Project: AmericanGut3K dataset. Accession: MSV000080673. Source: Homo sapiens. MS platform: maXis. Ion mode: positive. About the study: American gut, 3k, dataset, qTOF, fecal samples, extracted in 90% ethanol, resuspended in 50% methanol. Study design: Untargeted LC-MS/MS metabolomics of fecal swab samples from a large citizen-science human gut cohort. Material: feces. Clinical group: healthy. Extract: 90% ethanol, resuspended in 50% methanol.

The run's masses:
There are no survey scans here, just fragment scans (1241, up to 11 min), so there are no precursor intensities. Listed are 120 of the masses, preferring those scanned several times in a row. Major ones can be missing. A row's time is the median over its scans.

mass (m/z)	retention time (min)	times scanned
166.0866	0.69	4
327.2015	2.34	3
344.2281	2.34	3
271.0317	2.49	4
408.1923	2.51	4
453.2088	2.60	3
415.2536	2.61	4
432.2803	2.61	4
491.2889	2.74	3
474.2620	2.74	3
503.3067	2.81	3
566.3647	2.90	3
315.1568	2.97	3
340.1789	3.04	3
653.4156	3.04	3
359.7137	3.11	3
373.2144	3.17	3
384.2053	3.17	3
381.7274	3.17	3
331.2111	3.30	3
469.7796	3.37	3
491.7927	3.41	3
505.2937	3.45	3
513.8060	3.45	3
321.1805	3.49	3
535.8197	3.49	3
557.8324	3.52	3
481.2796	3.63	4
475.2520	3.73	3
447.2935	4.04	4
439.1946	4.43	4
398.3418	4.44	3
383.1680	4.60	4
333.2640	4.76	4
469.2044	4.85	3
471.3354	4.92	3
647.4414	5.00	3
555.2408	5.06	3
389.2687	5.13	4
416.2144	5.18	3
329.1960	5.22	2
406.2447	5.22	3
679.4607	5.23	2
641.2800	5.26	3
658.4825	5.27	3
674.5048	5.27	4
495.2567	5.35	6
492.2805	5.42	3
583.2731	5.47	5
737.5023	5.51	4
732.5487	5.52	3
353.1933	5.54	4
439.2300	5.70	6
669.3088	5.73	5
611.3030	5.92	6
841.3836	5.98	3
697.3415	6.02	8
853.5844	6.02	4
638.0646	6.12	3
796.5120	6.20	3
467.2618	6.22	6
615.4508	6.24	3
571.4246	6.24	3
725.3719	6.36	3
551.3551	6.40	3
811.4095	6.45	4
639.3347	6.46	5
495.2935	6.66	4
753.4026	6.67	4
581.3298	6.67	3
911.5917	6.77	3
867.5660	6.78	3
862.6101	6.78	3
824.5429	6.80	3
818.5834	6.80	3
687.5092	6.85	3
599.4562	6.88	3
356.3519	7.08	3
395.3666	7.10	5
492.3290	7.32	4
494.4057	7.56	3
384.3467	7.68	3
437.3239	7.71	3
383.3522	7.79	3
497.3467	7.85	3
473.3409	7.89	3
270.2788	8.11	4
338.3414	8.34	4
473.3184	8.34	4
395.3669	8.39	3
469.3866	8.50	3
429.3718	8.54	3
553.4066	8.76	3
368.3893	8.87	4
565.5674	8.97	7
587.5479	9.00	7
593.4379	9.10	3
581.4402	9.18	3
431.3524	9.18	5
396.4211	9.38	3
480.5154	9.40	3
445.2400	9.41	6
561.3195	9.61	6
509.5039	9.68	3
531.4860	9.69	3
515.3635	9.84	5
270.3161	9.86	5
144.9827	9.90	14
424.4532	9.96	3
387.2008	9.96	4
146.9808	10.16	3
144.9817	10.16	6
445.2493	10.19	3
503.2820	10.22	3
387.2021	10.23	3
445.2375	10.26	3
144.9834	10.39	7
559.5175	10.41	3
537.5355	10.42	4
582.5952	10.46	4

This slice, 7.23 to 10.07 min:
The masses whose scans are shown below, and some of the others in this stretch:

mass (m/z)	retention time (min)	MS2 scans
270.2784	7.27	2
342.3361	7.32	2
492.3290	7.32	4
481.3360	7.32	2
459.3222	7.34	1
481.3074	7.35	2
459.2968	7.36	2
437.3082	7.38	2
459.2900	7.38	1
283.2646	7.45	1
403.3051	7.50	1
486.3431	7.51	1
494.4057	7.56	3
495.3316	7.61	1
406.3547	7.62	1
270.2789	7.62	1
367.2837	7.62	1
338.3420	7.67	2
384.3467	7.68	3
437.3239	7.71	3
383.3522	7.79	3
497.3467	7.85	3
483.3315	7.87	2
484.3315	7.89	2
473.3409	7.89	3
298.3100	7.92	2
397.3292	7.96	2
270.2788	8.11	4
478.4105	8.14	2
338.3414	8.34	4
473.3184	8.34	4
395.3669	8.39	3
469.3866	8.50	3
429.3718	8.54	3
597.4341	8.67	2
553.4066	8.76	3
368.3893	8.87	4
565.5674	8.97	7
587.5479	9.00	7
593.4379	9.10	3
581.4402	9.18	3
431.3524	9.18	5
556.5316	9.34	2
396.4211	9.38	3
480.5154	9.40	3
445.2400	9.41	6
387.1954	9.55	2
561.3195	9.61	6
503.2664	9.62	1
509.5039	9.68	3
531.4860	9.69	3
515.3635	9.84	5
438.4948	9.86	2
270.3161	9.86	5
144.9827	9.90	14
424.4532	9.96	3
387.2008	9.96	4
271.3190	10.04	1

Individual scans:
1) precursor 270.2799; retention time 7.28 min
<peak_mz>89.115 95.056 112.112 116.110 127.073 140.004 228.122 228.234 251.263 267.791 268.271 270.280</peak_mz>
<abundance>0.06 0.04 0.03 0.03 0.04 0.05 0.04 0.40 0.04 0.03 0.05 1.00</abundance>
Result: Ion formula probably C17H36NO+.

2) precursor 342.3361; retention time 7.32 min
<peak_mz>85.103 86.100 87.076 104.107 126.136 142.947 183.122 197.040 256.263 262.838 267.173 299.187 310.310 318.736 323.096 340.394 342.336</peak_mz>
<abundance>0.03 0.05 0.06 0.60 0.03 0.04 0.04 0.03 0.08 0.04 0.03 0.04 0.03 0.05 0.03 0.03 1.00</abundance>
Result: C21H44NO2+; most likely C21H43NO2 as [M+H]+. No structure assigned. This scan alone may not settle the call.
Chance of each structure for C21H43NO2 [M+H]+:
  N-[(2R)-1-hydroxy-3-methylbutan-2-yl]hexadecanamide, CCCCCCCCCCCCCCCC(=O)NC(CO)C(C)C, p=37%
  none of these, p=63%
Annotated peaks:
  104.107 C5H14NO+
  256.263 C16H34NO+ (loss of C5H10O)
  310.310 C20H40NO+ (loss of CH4O)
  342.336 C21H44NO2+ precursor

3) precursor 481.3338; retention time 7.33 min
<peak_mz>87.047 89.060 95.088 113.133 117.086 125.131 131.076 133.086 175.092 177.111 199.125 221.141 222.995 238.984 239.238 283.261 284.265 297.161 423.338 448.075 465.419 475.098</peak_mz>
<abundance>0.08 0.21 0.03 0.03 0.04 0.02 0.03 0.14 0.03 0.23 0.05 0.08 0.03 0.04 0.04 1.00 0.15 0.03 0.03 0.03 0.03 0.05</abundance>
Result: Low-mass fragments fit 133.086 C6H13O3+, 89.060 C4H9O2+. Commonly read as 89.060 (polyethylene glycol unit), though other structures fit.

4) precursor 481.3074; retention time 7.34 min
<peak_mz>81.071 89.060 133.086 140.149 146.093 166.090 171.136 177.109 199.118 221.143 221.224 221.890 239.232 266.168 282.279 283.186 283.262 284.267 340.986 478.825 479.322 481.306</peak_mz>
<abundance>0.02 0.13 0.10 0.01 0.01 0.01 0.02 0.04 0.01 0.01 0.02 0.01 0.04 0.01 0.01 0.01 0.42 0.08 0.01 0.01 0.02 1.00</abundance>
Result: Low-mass fragments fit 133.086 C6H13O3+, 89.060 C4H9O2+. Commonly read as 133.086 (polyethylene glycol unit), 89.060 (polyethylene glycol unit), though other structures fit.

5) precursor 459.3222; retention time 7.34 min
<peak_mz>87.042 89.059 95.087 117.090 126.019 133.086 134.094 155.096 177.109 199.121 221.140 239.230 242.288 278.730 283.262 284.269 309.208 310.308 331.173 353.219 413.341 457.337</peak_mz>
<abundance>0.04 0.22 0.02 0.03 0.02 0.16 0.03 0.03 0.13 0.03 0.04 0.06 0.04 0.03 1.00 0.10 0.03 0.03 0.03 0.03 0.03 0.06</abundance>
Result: Ion formula probably C27H43N2O4+. This scan alone may not settle the call.
Annotated peaks:
  283.262 C18H35O2+ (loss of C9H8N2O2)

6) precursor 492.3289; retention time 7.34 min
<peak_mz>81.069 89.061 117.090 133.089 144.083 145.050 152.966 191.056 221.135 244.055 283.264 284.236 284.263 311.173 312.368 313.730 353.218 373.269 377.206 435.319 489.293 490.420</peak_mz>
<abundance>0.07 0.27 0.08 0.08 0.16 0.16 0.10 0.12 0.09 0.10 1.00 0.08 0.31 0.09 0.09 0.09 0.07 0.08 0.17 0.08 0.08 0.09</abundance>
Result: Ion formula probably C28H46NO6+. This scan alone may not settle the call.
Annotated peaks:
  81.069 C6H9+
  145.050 C6H9O4+
  191.056 C10H9NO3+•
  283.264 C18H35O2+
  284.236 C20H30N+

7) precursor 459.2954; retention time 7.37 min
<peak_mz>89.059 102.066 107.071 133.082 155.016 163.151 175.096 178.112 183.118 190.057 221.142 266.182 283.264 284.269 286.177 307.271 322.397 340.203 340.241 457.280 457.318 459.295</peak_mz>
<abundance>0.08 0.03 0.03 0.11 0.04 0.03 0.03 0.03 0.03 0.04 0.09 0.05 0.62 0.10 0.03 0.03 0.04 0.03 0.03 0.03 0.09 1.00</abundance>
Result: Ion formula probably C24H43O8+.
Annotated peaks:
  89.059 C4H9O2+
  107.071 C4H11O3+
  175.096 C8H15O4+
  283.264 C18H35O2+ (loss of C6H8O6)
  459.295 C24H43O8+ precursor

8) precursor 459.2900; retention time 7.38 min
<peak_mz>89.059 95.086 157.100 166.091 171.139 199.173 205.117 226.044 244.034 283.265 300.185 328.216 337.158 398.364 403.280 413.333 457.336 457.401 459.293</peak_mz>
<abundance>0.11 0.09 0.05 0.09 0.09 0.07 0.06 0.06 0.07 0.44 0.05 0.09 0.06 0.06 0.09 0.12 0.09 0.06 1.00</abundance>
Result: Low-mass fragments fit 171.139 C10H19O2+, 89.059 C4H9O2+. Commonly read as 89.059 (polyethylene glycol unit), though other structures fit.

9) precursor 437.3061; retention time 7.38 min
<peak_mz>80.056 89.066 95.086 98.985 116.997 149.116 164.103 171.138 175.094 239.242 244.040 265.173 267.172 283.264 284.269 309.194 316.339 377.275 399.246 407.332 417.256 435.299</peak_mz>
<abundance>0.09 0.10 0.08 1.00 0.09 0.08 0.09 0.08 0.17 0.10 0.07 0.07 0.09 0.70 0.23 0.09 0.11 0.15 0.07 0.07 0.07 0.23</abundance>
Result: Low-mass fragments fit 171.138 C10H19O2+, 95.086 C7H11+.

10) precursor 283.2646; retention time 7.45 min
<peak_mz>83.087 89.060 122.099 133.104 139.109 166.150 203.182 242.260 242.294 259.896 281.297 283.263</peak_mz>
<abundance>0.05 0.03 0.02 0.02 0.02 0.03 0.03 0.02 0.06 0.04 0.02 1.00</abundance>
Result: Ion formula probably C18H35O2+. This scan alone may not settle the call.

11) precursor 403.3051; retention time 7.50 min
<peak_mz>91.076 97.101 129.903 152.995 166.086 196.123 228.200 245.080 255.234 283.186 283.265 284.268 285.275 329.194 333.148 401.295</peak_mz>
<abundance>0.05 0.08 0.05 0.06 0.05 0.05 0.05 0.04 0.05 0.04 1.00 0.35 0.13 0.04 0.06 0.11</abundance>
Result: Composition C22H43O6+; not identified further. This scan alone may not settle the call.

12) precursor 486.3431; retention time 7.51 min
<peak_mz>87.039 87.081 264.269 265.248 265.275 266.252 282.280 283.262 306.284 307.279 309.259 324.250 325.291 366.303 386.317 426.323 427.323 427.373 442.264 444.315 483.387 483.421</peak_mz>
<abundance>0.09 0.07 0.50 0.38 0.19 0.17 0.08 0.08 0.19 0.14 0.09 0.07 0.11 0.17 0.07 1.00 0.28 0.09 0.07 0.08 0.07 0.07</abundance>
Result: Ion formula probably C26H48NO7+. This scan alone may not settle the call.

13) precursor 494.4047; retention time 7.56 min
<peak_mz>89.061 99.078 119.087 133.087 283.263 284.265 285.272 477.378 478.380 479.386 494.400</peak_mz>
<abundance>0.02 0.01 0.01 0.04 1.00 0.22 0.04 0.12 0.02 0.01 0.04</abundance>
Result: Composition C26H56NO7+; not identified further. Some main peaks are unassigned, so the spectrum may be mixed.

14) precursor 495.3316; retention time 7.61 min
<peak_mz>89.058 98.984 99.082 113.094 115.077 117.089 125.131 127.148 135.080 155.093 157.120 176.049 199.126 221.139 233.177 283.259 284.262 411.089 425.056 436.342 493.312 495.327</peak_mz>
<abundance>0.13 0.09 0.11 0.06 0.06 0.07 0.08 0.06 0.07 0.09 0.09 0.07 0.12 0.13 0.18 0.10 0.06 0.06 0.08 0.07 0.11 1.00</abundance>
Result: Ion formula probably C28H47O7+. This scan alone may not settle the call.

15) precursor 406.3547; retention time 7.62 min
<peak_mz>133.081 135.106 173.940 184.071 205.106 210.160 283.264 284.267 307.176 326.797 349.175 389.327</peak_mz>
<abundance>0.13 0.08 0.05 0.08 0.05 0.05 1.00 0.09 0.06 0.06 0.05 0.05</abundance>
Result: Ion formula probably C22H48NO5+. This scan alone may not settle the call. Some main peaks are unassigned, so the spectrum may be mixed.

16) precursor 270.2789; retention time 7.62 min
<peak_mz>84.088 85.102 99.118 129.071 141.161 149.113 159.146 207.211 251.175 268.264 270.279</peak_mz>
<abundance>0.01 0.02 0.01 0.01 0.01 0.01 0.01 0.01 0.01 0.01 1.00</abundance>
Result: Composition C17H36NO+; not identified further.

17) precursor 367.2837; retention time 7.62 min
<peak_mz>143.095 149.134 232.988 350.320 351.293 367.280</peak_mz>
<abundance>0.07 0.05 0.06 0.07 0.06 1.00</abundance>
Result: Ion formula probably C20H40NaO4+. This scan alone may not settle the call.

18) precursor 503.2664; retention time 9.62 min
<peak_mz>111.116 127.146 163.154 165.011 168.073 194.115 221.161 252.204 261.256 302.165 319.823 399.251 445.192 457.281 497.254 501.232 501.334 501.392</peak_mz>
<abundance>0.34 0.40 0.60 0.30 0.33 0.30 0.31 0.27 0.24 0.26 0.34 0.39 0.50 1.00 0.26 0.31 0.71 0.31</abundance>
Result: Low-mass fragments fit 163.154 C6H19N4O+, 111.116 C8H15+.

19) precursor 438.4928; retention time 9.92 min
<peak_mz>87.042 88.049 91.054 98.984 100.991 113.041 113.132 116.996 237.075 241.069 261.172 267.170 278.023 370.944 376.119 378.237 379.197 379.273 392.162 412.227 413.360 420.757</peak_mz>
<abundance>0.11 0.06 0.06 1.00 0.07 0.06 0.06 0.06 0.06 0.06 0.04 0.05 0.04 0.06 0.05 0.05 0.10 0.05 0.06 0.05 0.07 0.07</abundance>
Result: Low-mass fragments fit 113.132 C8H17+, 91.054 C7H7+.

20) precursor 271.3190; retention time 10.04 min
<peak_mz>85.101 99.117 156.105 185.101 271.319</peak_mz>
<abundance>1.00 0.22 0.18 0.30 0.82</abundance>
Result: Ion formula probably C18H40N+. What was isolated is the M+1 isotope of that ion.

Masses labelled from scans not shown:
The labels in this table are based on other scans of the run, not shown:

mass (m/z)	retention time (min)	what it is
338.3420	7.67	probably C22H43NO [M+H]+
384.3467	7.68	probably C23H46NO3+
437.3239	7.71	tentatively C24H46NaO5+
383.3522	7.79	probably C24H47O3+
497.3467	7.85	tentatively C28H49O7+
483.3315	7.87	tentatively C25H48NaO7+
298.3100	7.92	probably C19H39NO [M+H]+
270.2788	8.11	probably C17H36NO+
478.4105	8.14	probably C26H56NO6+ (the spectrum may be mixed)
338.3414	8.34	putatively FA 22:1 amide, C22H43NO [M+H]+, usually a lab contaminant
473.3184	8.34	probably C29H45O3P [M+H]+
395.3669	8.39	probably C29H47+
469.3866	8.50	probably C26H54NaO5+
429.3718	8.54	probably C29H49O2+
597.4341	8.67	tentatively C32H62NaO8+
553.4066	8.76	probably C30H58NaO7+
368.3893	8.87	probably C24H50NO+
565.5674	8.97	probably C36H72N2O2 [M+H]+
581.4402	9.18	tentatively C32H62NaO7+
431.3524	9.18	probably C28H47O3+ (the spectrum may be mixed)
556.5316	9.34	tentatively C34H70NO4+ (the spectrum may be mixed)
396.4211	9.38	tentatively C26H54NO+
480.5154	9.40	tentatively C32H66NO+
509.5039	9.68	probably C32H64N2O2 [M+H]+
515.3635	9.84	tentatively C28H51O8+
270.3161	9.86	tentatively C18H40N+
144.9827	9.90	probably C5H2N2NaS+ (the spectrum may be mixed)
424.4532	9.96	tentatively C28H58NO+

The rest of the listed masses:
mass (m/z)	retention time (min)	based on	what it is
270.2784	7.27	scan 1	tentatively C17H36NO+
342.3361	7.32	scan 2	probably C21H43NO2 [M+H]+
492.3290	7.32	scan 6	tentatively C28H46NO6+
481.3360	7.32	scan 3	unassigned
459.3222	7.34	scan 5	tentatively C27H43N2O4+
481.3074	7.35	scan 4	unassigned
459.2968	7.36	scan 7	tentatively C24H43O8+
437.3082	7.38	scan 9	unassigned
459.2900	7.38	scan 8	unassigned
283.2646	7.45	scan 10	tentatively C18H35O2+
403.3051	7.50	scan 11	probably C22H43O6+
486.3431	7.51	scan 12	tentatively C26H48NO7+
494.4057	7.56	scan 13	probably C26H56NO7+ (the spectrum may be mixed)
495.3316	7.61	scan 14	tentatively C28H47O7+
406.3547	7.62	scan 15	tentatively C22H48NO5+ (the spectrum may be mixed)
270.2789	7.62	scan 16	probably C17H36NO+
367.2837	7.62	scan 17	tentatively C20H40NaO4+
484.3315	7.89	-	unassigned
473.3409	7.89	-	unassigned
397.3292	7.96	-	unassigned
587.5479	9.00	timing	probably [M+Na]+ of the molecule that gives 565.5674 (C36H72N2O2)
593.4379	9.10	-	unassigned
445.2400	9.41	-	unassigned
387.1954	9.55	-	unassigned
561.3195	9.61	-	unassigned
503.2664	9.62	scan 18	unassigned
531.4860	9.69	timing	probably [M+Na]+ of the molecule that gives 509.5039 (C32H64N2O2)
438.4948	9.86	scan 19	unassigned
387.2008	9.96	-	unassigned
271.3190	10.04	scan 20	perhaps an isotope peak of C18H40N+

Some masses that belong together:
- At 8.97 min, 2 masses probably come from one molecule, C36H72N2O2: 565.5674 [M+H]+ and 587.5479 [M+Na]+.
- At 9.68 min, 2 masses probably come from one molecule, C32H64N2O2: 509.5039 [M+H]+ and 531.4860 [M+Na]+.